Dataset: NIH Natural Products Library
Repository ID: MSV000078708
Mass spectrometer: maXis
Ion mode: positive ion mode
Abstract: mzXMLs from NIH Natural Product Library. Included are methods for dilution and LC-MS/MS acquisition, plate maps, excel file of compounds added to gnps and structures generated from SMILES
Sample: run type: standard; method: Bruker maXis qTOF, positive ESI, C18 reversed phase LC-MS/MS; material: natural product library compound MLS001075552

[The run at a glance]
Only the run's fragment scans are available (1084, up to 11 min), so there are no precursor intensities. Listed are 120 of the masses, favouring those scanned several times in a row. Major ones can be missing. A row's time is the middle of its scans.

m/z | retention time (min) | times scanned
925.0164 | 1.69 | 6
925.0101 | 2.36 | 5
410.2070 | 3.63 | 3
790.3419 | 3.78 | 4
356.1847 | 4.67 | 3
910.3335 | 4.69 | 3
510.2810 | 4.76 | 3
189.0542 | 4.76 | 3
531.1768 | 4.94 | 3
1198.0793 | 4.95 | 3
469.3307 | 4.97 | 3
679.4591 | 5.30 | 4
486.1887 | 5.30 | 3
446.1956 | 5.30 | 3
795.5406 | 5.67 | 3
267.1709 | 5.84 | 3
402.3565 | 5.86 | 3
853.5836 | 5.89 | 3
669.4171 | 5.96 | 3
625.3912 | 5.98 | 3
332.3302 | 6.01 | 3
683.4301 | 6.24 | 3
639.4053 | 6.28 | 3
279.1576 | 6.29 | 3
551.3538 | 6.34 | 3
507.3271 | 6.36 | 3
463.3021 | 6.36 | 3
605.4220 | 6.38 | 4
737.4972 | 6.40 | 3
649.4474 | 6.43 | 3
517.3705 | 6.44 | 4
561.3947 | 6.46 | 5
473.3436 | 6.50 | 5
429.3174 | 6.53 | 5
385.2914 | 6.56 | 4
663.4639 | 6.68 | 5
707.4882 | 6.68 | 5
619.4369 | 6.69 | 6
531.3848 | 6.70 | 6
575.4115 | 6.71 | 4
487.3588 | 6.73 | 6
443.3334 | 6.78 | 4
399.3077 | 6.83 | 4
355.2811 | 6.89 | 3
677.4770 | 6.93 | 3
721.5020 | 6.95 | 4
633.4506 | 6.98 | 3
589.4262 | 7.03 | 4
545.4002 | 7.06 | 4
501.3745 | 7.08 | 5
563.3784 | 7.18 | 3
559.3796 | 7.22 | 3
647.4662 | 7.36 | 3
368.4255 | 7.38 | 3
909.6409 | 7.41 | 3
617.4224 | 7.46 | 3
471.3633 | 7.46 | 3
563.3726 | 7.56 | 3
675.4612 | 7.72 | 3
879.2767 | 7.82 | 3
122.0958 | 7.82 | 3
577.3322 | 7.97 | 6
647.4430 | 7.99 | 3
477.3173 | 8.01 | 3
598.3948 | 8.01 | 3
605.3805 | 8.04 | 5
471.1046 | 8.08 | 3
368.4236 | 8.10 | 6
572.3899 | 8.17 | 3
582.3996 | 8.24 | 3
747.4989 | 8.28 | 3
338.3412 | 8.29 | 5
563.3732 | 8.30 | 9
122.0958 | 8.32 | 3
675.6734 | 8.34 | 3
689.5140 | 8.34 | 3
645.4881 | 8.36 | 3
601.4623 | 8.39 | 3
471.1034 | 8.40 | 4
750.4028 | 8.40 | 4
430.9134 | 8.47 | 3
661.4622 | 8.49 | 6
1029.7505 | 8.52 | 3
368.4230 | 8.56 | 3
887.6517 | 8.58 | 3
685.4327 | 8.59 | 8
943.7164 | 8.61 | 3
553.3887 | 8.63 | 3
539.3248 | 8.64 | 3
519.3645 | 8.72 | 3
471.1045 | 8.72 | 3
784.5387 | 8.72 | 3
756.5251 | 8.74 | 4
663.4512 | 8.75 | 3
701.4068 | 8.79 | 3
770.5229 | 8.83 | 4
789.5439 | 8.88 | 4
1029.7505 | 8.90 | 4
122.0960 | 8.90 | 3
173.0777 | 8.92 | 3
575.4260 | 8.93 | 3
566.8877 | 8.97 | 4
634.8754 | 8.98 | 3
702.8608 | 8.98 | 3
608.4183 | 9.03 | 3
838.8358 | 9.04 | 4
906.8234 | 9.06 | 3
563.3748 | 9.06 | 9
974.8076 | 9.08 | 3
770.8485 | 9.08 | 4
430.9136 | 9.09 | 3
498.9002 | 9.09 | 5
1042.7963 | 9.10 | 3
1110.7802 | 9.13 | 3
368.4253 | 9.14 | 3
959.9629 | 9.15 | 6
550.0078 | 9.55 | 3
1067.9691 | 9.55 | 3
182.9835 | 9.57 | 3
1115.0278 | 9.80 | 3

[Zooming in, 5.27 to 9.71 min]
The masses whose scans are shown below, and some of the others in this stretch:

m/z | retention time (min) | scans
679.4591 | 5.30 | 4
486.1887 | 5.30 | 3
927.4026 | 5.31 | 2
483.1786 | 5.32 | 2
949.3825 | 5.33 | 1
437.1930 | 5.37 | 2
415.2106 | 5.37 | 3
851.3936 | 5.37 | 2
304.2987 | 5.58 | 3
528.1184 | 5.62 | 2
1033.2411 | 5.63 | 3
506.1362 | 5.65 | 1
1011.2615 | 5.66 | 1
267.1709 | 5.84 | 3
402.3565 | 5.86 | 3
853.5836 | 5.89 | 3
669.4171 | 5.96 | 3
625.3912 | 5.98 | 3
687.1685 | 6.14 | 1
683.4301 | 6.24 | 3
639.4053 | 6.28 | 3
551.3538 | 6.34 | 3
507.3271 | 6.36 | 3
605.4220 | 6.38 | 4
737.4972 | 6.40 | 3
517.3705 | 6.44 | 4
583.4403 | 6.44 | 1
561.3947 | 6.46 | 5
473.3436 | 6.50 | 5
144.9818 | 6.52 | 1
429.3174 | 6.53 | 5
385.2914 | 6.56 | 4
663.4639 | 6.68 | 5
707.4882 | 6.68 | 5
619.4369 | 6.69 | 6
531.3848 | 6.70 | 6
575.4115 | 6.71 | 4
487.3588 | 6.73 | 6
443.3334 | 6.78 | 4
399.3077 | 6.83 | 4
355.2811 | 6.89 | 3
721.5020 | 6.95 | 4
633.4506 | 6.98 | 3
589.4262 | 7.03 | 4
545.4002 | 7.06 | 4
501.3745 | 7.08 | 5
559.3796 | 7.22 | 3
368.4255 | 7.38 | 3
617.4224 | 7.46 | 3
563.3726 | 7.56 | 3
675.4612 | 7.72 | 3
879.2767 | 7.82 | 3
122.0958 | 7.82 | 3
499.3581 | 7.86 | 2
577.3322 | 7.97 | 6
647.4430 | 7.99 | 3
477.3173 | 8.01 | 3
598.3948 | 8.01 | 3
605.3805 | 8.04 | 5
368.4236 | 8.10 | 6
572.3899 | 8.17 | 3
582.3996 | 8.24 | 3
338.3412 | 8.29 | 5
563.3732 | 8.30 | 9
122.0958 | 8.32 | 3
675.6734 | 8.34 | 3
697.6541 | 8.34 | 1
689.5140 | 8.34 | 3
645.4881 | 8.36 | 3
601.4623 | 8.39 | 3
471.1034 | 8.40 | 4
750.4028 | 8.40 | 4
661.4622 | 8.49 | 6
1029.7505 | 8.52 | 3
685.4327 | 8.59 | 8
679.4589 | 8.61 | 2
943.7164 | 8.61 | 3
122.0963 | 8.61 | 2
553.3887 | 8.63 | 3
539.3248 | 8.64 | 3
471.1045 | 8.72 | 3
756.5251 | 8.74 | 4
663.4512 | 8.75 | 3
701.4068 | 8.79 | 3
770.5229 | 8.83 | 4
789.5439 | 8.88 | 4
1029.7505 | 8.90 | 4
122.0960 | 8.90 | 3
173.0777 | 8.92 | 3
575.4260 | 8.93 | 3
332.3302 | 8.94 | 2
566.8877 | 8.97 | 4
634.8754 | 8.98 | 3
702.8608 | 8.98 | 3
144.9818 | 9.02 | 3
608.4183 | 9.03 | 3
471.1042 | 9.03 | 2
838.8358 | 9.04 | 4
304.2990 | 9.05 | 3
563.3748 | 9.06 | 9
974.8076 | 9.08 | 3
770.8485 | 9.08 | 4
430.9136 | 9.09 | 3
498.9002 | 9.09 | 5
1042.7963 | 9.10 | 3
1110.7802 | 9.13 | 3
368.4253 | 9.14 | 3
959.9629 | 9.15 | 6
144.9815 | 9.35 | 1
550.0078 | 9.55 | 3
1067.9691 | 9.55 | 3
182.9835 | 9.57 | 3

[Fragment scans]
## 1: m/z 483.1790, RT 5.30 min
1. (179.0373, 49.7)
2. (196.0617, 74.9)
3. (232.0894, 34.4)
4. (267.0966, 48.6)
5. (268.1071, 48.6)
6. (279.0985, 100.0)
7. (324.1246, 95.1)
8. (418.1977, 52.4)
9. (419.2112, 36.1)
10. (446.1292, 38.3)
Ion formula probably C28H28NaO6+. This ion alone may not settle the call. Some main peaks are unassigned, so the spectrum may be mixed.

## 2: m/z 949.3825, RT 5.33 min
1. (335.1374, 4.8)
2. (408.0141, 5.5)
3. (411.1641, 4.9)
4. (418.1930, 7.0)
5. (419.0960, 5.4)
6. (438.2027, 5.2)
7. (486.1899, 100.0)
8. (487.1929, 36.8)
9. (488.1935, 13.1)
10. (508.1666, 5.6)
Ion formula probably C54H58N2NaO12+. This ion alone may not settle the call. (p = 0.64).
Annotated peaks: 418.1930: C15H32NO12+

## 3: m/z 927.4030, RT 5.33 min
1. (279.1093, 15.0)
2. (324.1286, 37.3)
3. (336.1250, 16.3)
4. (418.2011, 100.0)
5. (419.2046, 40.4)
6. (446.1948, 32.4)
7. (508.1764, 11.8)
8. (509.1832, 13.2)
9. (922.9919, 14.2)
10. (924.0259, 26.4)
No confident formula. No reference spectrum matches.

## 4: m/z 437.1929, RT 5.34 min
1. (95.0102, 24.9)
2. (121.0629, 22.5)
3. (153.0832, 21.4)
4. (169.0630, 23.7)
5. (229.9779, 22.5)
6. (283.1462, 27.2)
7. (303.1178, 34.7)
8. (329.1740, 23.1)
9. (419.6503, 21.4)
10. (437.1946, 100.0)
Ion formula probably C24H30NaO6+. This scan alone may not settle the call.

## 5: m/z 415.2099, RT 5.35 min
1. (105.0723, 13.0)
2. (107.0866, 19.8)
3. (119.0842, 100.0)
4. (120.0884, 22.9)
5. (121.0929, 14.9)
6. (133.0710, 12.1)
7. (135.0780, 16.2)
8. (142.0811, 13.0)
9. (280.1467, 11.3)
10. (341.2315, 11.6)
Likely formula C24H30O6 ([M+H]+, ion C24H31O6+). (p = 0.74).
Annotated peaks: 107.0866: C8H11+; 119.0842: C9H11+
Chance of each structure: 18% Dimethyldibenzylidene sorbitol, Cc1ccc(C2OC3COC(c4ccc(C)c(C)c4)OC3C(C(O)CO)O2)cc1C as [M+H]+; 8% Gelomulide O, CC(=O)OC1CC(OC(C)=O)C2(C)C(CCC34OC3C3=C(C)C(=O)OC3CC42)C1(C)C as [M+H-H2O]+; 74% not listed

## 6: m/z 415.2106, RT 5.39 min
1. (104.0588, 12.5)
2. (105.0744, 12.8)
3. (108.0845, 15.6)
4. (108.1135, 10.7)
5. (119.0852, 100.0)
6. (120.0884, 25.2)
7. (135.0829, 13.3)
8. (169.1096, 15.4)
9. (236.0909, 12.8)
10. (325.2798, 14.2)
Tentatively CC(=O)OCC(=CC(=O)O)CCC1C(C=O)=CC(O)C2C(C)(C)CCCC12C (C22H32O6, [M+Na]+). Some main peaks are unassigned, so the spectrum may be mixed.

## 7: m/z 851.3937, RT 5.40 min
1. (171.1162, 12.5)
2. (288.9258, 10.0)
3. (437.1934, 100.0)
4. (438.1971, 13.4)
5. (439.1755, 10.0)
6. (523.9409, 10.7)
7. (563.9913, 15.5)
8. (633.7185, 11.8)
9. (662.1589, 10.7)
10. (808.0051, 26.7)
Comes out with scan 5, and the two masses fit one molecule, C24H30O6, as [M+H]+ there and [2M+Na]+ here. That would make the ion C48H60NaO12+.

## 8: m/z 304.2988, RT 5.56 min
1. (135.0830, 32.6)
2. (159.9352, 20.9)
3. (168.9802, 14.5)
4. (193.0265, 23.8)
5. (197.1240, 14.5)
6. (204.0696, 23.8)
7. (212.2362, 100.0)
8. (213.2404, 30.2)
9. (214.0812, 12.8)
Ion formula probably C21H38N+. Some main peaks are unassigned, so the spectrum may be mixed.

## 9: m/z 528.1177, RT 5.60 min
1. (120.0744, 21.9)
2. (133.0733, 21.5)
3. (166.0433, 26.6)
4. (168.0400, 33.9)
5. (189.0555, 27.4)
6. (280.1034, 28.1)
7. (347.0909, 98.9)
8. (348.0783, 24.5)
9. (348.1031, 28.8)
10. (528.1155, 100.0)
Tentatively Cc1c(Cc2ccccc2)c(=O)oc2cc(OCC(=O)NC(Cc3ccc(Cl)cc3)C(=O)O)ccc12 or a related isomer (C28H24ClNO6, [M+Na]+). This ion alone may not settle the call. (p = 0.65).
Annotated peaks: 166.0433: C9H9ClN+; 189.0555: C11H9O3+; 528.1155: precursor

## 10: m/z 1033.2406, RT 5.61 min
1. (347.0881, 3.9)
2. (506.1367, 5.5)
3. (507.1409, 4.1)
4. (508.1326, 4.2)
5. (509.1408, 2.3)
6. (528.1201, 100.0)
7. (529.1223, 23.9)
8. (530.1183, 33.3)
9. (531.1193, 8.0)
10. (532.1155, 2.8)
Appears at about the same time as scan 9, and the two masses fit one molecule, C28H24ClNO6, as [M+Na]+ there and [2M+Na]+ here. That would make the ion C56H48Cl2N2NaO12+.

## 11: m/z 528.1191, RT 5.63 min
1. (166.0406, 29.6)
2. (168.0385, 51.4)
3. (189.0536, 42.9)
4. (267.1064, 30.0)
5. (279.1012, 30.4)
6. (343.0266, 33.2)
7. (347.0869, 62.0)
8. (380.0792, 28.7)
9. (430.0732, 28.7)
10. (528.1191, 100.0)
Tentatively Cc1c(Cc2ccccc2)c(=O)oc2cc(OCC(=O)NC(Cc3ccc(Cl)cc3)C(=O)O)ccc12 (C28H24ClNO6, [M+Na]+). (p = 0.51) Likely class: Carboxylic acids and derivatives. This ion alone may not settle the call.

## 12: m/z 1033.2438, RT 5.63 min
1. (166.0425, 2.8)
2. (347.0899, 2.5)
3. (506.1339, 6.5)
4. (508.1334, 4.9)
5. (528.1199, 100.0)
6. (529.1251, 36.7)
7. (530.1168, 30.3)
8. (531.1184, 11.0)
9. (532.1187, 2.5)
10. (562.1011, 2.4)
Appears at about the same time as scan 9, and the two masses fit one molecule, C28H24ClNO6, as [M+Na]+ there and [2M+Na]+ here. That would make the ion C56H48Cl2N2NaO12+.

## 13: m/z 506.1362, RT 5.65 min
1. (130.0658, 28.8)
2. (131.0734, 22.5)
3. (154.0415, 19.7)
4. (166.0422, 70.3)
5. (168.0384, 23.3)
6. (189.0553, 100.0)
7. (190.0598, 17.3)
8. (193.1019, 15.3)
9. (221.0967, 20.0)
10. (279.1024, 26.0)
Comes out with scan 9, and together they fit one molecule, C28H24ClNO6, as [M+Na]+ there and [M+H]+ here. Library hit: c12ccc(OCC(=O)NC(Cc3ccc(Cl)cc3)C(=O)O)cc1oc(=O)c(Cc1ccccc1)c2C; C28H24ClNO6; [M+H]+. Compound class: Organic acids and derivatives / Carboxylic acids and derivatives.
Annotated peaks: 130.0658: C9H8N+; 154.0415: C8H9ClN+; 166.0422: C9H9ClN+; 189.0553: C11H9O3+; 193.1019: C15H13+

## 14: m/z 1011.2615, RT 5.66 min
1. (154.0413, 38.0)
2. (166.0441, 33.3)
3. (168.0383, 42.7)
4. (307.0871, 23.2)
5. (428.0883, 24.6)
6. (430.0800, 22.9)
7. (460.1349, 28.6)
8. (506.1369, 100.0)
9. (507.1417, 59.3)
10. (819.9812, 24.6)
Elutes with scan 13, and together they fit one molecule, C28H24ClNO6, as [M+H]+ there and [2M+H]+ here. Tentatively Cc1c(Cc2ccccc2)c(=O)oc2cc(OCC(=O)NC(Cc3ccc(Cl)cc3)C(=O)O)ccc12 or a related isomer (C28H24ClNO6, [2M+H]+). This ion alone may not settle the call. (p = 0.59).
Annotated peaks: 154.0413: C8H9ClN+; 166.0441: C9H9ClN+

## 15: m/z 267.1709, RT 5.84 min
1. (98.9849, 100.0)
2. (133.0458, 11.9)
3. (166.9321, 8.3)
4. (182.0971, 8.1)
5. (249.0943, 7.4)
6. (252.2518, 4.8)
Composition C12H28O4P+; not identified further. (p = 0.97).
Annotated peaks: 98.9849: H4O4P+
Chance of each structure for C12H27O4P [M+H]+: 20% Tributyl phosphate, CCCCOP(=O)(OCCCC)OCCCC; 5% Triisobutyl phosphate, CC(C)COP(=O)(OCC(C)C)OCC(C)C; 75% not listed

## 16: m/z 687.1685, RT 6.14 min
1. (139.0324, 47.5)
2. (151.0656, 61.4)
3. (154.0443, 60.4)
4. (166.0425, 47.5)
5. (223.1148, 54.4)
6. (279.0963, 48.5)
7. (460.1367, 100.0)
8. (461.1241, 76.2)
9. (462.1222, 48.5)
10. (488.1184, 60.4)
Tentative formulas, best first: C28H35N2O16S+ 0.12. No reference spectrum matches.

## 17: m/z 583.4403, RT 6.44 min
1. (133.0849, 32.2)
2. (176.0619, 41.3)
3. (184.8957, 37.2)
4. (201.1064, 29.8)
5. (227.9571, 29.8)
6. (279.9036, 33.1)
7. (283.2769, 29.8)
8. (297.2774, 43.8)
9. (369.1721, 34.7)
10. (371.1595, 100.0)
Ion formula probably C30H63O10+. Some main peaks are unassigned, so the spectrum may be mixed.

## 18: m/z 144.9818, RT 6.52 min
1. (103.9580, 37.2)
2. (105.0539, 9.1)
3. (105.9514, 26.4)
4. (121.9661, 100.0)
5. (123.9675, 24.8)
Likely inorganic or metal-containing ion. (p = 0.80)

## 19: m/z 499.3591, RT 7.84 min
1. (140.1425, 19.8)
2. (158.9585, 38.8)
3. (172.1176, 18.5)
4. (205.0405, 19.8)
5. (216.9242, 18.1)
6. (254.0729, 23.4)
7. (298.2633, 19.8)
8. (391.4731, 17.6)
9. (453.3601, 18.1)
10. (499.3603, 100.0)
Neutral losses: CH2O2 to 453.3601. Small ions: 140.1425 C9H18N+. No confident formula. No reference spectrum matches.

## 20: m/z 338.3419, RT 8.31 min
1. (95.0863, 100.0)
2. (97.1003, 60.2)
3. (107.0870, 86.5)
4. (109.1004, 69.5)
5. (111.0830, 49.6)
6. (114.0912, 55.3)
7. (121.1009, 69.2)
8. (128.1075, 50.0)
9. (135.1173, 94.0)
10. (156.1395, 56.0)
Composition C22H44NO+; not identified further. (p = 1.00).
Annotated peaks: 95.0863: C7H11+; 97.1003: C7H13+; 107.0870: C8H11+; 109.1004: C8H13+; 114.0912: C6H12NO+; 121.1009: C9H13+; 128.1075: C7H14NO+; 135.1173: C10H15+; 156.1395: C9H18NO+

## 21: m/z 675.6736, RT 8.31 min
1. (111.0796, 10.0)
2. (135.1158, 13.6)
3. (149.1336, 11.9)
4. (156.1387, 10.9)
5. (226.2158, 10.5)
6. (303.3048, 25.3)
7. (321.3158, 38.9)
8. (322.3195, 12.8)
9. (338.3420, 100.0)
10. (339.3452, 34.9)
Composition C44H87N2O2+; not identified further. (p = 0.99). Likely class: Fatty Acyls.
Annotated peaks: 111.0796: C7H11O+; 135.1158: C10H15+; 149.1336: C11H17+; 156.1387: C9H18NO+; 226.2158: C14H28NO+; 321.3158: C22H41O+; 338.3420: C22H44NO+

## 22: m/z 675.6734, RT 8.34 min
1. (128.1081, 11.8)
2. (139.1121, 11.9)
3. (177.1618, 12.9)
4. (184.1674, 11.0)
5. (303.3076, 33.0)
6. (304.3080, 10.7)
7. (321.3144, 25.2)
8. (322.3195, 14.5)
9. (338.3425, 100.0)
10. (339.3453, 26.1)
Composition C44H87N2O2+; not identified further. (p = 0.99). Likely class: Fatty Acyls.
Annotated peaks: 128.1081: C7H14NO+; 139.1121: C9H15O+; 177.1618: C8H21N2O2+; 303.3076: C22H39+; 321.3144: C22H41O+; 338.3425: C22H44NO+

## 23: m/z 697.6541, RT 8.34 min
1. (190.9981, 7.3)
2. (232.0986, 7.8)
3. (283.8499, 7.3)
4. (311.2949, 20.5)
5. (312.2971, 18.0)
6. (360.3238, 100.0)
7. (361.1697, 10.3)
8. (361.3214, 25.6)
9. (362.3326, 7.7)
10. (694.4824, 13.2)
Composition C44H86N2NaO2+; not identified further. This ion alone may not settle the call. (p = 0.93).
Annotated peaks: 311.2949: C20H39O2+

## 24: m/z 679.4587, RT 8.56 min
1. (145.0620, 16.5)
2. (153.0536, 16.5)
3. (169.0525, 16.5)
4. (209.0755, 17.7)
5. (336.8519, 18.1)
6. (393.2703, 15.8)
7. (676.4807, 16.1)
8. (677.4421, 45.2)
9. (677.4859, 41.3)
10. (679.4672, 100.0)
No confident formula. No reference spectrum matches.

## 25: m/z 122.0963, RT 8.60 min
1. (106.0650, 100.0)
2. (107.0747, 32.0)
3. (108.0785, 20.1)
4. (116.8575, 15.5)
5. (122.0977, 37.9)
Likely formula C8H11N ([M+H]+, ion C8H12N+). (p = 0.98).
Annotated peaks: 106.0650: C7H8N+ (loss of CH4); 122.0977: precursor
Chance of each structure for C8H11N [M+H]+: 32% N,N-Dimethylaniline, CN(C)c1ccccc1; 68% not listed

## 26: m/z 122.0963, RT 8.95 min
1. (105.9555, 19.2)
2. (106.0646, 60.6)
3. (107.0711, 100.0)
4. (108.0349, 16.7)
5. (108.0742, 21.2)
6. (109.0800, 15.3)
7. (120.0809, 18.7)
Composition C8H12N+; not identified further. This scan alone may not settle the call. Some main peaks are unassigned, so the spectrum may be mixed.

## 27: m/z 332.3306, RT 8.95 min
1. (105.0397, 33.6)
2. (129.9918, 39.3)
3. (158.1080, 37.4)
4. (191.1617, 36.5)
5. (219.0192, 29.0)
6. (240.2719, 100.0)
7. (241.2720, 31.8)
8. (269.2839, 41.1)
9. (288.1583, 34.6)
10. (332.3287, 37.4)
Tentatively Benzyl-dimethyl-tetradecylammonium, CCCCCCCCCCCCCC[N+](C)(C)Cc1ccccc1 or a related isomer (C23H42N, [M]+). Some main peaks are unassigned, so the spectrum may be mixed.

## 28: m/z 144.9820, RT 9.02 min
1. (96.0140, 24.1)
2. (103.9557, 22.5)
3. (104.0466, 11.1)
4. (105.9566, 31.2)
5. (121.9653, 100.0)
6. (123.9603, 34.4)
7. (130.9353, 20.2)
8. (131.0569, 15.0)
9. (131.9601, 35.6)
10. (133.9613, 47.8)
Likely inorganic or metal-containing ion. (p = 0.80)

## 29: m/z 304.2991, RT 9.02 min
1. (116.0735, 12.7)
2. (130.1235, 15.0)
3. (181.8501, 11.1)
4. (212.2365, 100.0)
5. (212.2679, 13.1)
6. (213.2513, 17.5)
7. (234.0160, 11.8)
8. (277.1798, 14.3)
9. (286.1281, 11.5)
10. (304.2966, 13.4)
Composition C21H38N+; not identified further. Some main peaks are unassigned, so the spectrum may be mixed.

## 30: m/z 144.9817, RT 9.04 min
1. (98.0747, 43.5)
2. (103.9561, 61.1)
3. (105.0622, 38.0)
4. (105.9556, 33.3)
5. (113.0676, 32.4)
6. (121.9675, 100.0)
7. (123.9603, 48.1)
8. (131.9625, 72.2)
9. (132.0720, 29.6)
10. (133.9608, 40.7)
Likely inorganic or metal-containing ion. (p = 0.80)

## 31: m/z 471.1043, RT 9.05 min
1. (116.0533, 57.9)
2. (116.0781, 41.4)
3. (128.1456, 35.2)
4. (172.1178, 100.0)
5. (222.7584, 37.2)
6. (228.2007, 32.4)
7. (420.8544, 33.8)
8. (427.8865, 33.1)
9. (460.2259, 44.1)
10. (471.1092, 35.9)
Small ions: 128.1456 C8H18N+. No confident formula. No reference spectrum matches.

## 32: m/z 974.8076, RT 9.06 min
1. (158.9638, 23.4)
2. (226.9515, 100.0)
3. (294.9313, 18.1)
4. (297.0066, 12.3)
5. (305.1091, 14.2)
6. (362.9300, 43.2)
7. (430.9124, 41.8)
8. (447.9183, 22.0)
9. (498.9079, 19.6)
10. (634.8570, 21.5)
Ion formula probably C63H108NO6+. This scan alone may not settle the call. Some main peaks are unassigned, so the spectrum may be mixed.

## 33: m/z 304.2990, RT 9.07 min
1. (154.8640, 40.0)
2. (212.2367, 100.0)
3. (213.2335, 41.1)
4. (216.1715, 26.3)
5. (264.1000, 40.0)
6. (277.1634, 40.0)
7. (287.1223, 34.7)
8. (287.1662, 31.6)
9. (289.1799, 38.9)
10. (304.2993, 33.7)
Ion formula probably C21H38N+. Some main peaks are unassigned, so the spectrum may be mixed.

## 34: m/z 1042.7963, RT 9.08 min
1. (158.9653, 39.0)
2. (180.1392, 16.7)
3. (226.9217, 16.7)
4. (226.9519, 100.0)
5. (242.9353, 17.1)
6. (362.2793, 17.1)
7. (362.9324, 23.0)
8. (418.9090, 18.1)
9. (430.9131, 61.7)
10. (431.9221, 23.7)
Ion formula probably C64H109NNaO8+. This ion alone may not settle the call. Some main peaks are unassigned, so the spectrum may be mixed.

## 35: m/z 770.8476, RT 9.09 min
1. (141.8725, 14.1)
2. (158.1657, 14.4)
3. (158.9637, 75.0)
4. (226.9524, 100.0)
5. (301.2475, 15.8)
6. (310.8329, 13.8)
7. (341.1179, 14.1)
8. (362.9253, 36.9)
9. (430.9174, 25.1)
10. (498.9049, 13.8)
Small ions: 158.1657 C8H20N3+. No confident formula. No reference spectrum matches.

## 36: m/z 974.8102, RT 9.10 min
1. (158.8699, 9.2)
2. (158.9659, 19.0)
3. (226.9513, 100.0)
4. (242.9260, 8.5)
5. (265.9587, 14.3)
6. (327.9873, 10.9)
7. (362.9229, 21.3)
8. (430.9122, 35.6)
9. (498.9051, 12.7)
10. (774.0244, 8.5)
Ion formula probably C63H108NO6+. This scan alone may not settle the call. Some main peaks are unassigned, so the spectrum may be mixed.

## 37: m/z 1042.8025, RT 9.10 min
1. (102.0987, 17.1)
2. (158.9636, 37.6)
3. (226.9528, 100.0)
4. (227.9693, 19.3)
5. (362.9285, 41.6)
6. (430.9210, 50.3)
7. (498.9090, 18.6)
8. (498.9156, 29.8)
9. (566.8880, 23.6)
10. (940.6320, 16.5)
Ion formula probably C64H109NNaO8+. This ion alone may not settle the call. Some main peaks are unassigned, so the spectrum may be mixed.

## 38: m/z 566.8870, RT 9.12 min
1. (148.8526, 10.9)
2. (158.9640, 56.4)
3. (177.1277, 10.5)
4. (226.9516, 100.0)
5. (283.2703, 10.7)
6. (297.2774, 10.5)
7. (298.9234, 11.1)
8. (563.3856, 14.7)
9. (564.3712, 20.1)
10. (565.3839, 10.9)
No confident formula. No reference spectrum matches.

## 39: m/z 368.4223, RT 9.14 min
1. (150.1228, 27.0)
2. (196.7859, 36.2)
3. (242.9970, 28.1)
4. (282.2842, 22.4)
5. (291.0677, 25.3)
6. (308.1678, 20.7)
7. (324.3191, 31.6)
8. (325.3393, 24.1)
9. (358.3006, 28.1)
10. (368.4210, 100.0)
Small ions: 150.1228 C5H16N3O2+. No confident formula. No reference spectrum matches.

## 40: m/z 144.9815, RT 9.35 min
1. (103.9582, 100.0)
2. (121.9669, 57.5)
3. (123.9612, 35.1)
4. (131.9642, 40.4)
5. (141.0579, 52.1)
Ion formula probably C5H2N2NaS+. This scan alone may not settle the call. Some main peaks are unassigned, so the spectrum may be mixed.

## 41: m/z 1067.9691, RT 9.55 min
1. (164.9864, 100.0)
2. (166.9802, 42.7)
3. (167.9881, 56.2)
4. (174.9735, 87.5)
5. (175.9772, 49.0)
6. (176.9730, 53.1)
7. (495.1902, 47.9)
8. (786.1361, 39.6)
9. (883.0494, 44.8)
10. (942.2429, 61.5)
No confident formula. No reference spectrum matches.

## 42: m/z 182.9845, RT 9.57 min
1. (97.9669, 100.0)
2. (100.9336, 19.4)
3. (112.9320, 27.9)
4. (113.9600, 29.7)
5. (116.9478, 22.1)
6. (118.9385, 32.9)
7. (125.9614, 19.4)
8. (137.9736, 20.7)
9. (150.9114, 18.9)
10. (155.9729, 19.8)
Likely inorganic or metal-containing ion. This scan alone may not settle the call. (p = 0.71)

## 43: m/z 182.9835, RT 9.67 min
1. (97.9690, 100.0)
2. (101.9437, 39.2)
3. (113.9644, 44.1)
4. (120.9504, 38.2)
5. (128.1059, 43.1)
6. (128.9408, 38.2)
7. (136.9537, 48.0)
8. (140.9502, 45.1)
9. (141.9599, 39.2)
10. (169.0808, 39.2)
Likely inorganic or metal-containing ion. This scan alone may not settle the call. (p = 0.73)

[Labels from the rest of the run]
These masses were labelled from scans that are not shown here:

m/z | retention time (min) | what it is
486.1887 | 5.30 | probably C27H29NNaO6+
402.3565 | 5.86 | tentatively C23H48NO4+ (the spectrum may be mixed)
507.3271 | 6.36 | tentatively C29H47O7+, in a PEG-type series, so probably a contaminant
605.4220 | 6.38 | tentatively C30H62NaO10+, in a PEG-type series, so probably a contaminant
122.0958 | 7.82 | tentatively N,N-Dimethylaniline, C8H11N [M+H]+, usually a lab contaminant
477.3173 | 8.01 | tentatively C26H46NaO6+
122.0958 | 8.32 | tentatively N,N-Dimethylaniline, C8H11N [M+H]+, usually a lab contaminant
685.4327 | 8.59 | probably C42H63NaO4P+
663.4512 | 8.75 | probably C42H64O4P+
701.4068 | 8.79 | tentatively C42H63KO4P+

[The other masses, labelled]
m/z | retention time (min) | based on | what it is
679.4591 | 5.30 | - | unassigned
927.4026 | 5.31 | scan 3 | unassigned
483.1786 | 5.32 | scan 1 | tentatively C28H28NaO6+ (the spectrum may be mixed)
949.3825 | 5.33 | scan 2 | tentatively C54H58N2NaO12+
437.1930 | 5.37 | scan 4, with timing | tentatively C24H30NaO6+, though it may just be [M+2Na-H]+ of the molecule that gives 415.2106 (C22H32O6)
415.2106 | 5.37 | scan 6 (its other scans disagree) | tentatively CC(=O)OCC(=CC(=O)O)CCC1C(C=O)=CC(O)C2C(C)(C)CCCC12C, C22H32O6 [M+Na]+ (the spectrum may be mixed)
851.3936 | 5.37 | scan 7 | tentatively C48H60NaO12+
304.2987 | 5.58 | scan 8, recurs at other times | tentatively C21H38N+ (the spectrum may be mixed) (perhaps background, or a peak's tail)
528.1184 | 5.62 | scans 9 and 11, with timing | probably [M+Na]+ of the molecule that gives 506.1362 (C28H24ClNO6)
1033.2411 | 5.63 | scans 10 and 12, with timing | probably [2M+Na]+ of the molecule that gives 506.1362 (C28H24ClNO6)
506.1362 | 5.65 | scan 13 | putatively Cc1c(Cc2ccccc2)c(=O)oc2cc(OCC(=O)NC(Cc3ccc(Cl)cc3)C(=O)O)ccc12, C28H24ClNO6 [M+H]+
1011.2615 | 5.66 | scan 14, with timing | probably [2M+H]+ of the molecule that gives 506.1362 (C28H24ClNO6)
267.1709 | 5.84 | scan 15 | C12H28O4P+
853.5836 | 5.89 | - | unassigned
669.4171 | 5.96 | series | likely an ethoxylated polymer, in a series 44.026 Da apart in neutral mass
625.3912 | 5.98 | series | likely an ethoxylated polymer, in a series 44.026 Da apart in neutral mass
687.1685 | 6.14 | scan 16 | unassigned
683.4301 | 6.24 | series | likely an ethoxylated polymer, in a series 44.026 Da apart in neutral mass
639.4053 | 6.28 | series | likely an ethoxylated polymer, in a series 44.026 Da apart in neutral mass
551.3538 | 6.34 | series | likely an ethoxylated polymer, in a series 44.026 Da apart in neutral mass
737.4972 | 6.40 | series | likely an ethoxylated polymer, in a series 44.026 Da apart in neutral mass
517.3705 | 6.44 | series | likely an ethoxylated polymer, in a series 44.026 Da apart in neutral mass
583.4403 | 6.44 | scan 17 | tentatively C30H63O10+ (the spectrum may be mixed)
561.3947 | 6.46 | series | likely an ethoxylated polymer, in a series 44.026 Da apart in neutral mass
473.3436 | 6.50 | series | likely an ethoxylated polymer, in a series 44.026 Da apart in neutral mass
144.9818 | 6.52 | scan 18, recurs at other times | probably an inorganic or metal-containing ion (perhaps background, or a peak's tail)
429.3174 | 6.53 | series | likely an ethoxylated polymer, in a series 44.026 Da apart in neutral mass
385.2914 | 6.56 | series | likely an ethoxylated polymer, in a series 44.026 Da apart in neutral mass
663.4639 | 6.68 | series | likely an ethoxylated polymer, in a series 44.026 Da apart in neutral mass
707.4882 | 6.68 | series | likely an ethoxylated polymer, in a series 44.026 Da apart in neutral mass
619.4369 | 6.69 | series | likely an ethoxylated polymer, in a series 44.026 Da apart in neutral mass
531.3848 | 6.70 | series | likely an ethoxylated polymer, in a series 44.026 Da apart in neutral mass
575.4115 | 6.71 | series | likely an ethoxylated polymer, in a series 44.026 Da apart in neutral mass
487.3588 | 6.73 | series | likely an ethoxylated polymer, in a series 44.026 Da apart in neutral mass
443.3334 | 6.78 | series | likely an ethoxylated polymer, in a series 44.026 Da apart in neutral mass
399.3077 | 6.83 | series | likely an ethoxylated polymer, in a series 44.026 Da apart in neutral mass
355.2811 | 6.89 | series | likely an ethoxylated polymer, in a series 44.026 Da apart in neutral mass
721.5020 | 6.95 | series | likely an ethoxylated polymer, in a series 44.026 Da apart in neutral mass
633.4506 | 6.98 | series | likely an ethoxylated polymer, in a series 44.026 Da apart in neutral mass
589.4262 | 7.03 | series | likely an ethoxylated polymer, in a series 44.026 Da apart in neutral mass
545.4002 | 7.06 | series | likely an ethoxylated polymer, in a series 44.026 Da apart in neutral mass
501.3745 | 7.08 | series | likely an ethoxylated polymer, in a series 44.026 Da apart in neutral mass
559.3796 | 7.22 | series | likely an ethoxylated polymer, in a series 44.026 Da apart in neutral mass
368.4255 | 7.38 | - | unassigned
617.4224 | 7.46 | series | likely an ethoxylated polymer, in a series 44.026 Da apart in neutral mass
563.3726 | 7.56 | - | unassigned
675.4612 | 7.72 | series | likely an ethoxylated polymer, in a series 44.026 Da apart in neutral mass
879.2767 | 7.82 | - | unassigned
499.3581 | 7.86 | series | likely an ethoxylated polymer, in a series 44.026 Da apart in neutral mass
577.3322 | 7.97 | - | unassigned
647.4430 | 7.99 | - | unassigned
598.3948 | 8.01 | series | likely an ethoxylated polymer, in a series 44.026 Da apart in neutral mass
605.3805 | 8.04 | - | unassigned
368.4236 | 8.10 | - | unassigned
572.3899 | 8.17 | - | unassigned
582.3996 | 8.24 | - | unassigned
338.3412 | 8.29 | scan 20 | C22H44NO+
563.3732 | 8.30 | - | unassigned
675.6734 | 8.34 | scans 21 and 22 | C44H87N2O2+
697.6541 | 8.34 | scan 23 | probably C44H86N2NaO2+
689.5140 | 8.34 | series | likely an ethoxylated polymer, in a series 44.026 Da apart in neutral mass
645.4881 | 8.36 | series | likely an ethoxylated polymer, in a series 44.026 Da apart in neutral mass
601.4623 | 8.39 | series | likely an ethoxylated polymer, in a series 44.026 Da apart in neutral mass
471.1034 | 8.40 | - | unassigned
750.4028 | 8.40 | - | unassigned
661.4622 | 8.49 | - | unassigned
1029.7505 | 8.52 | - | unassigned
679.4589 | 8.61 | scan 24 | unassigned
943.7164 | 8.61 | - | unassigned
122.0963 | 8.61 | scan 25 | probably C8H11N [M+H]+
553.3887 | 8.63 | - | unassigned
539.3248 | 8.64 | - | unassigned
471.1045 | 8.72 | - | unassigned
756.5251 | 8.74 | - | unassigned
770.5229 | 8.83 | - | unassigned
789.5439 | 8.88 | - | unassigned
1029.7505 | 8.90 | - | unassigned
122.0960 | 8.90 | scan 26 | probably C8H12N+ (the spectrum may be mixed)
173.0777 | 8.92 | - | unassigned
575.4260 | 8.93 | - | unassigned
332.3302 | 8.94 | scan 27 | tentatively Benzyl-dimethyl-tetradecylammonium or an isomer, C23H42N [M]+ (the spectrum may be mixed), usually a lab contaminant
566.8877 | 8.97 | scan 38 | unassigned
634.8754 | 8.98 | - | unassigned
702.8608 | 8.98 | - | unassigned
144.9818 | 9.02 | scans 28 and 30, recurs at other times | probably an inorganic or metal-containing ion (perhaps background, or a peak's tail)
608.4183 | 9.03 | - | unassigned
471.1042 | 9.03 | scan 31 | unassigned
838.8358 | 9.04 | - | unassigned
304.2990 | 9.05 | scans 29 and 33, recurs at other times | probably C21H38N+ (the spectrum may be mixed) (perhaps background, or a peak's tail)
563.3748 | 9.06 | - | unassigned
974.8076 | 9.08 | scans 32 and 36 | tentatively C63H108NO6+ (the spectrum may be mixed)
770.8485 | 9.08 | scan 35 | unassigned
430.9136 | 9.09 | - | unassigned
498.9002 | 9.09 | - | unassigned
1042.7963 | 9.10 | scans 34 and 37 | tentatively C64H109NNaO8+ (the spectrum may be mixed)
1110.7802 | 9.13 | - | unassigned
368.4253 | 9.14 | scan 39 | unassigned
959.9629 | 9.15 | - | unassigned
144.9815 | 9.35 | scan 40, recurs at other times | tentatively C5H2N2NaS+ (the spectrum may be mixed) (perhaps background, or a peak's tail)
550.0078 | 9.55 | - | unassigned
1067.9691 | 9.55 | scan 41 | unassigned
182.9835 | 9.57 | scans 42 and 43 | probably an inorganic or metal-containing ion

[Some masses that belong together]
- At 5.65 min, 4 masses probably come from one molecule, putatively Cc1c(Cc2ccccc2)c(=O)oc2cc(OCC(=O)NC(Cc3ccc(Cl)cc3)C(=O)O)ccc12 (C28H24ClNO6): 506.1362 [M+H]+, 528.1184 [M+Na]+, 1011.2615 [2M+H]+ and 1033.2411 [2M+Na]+.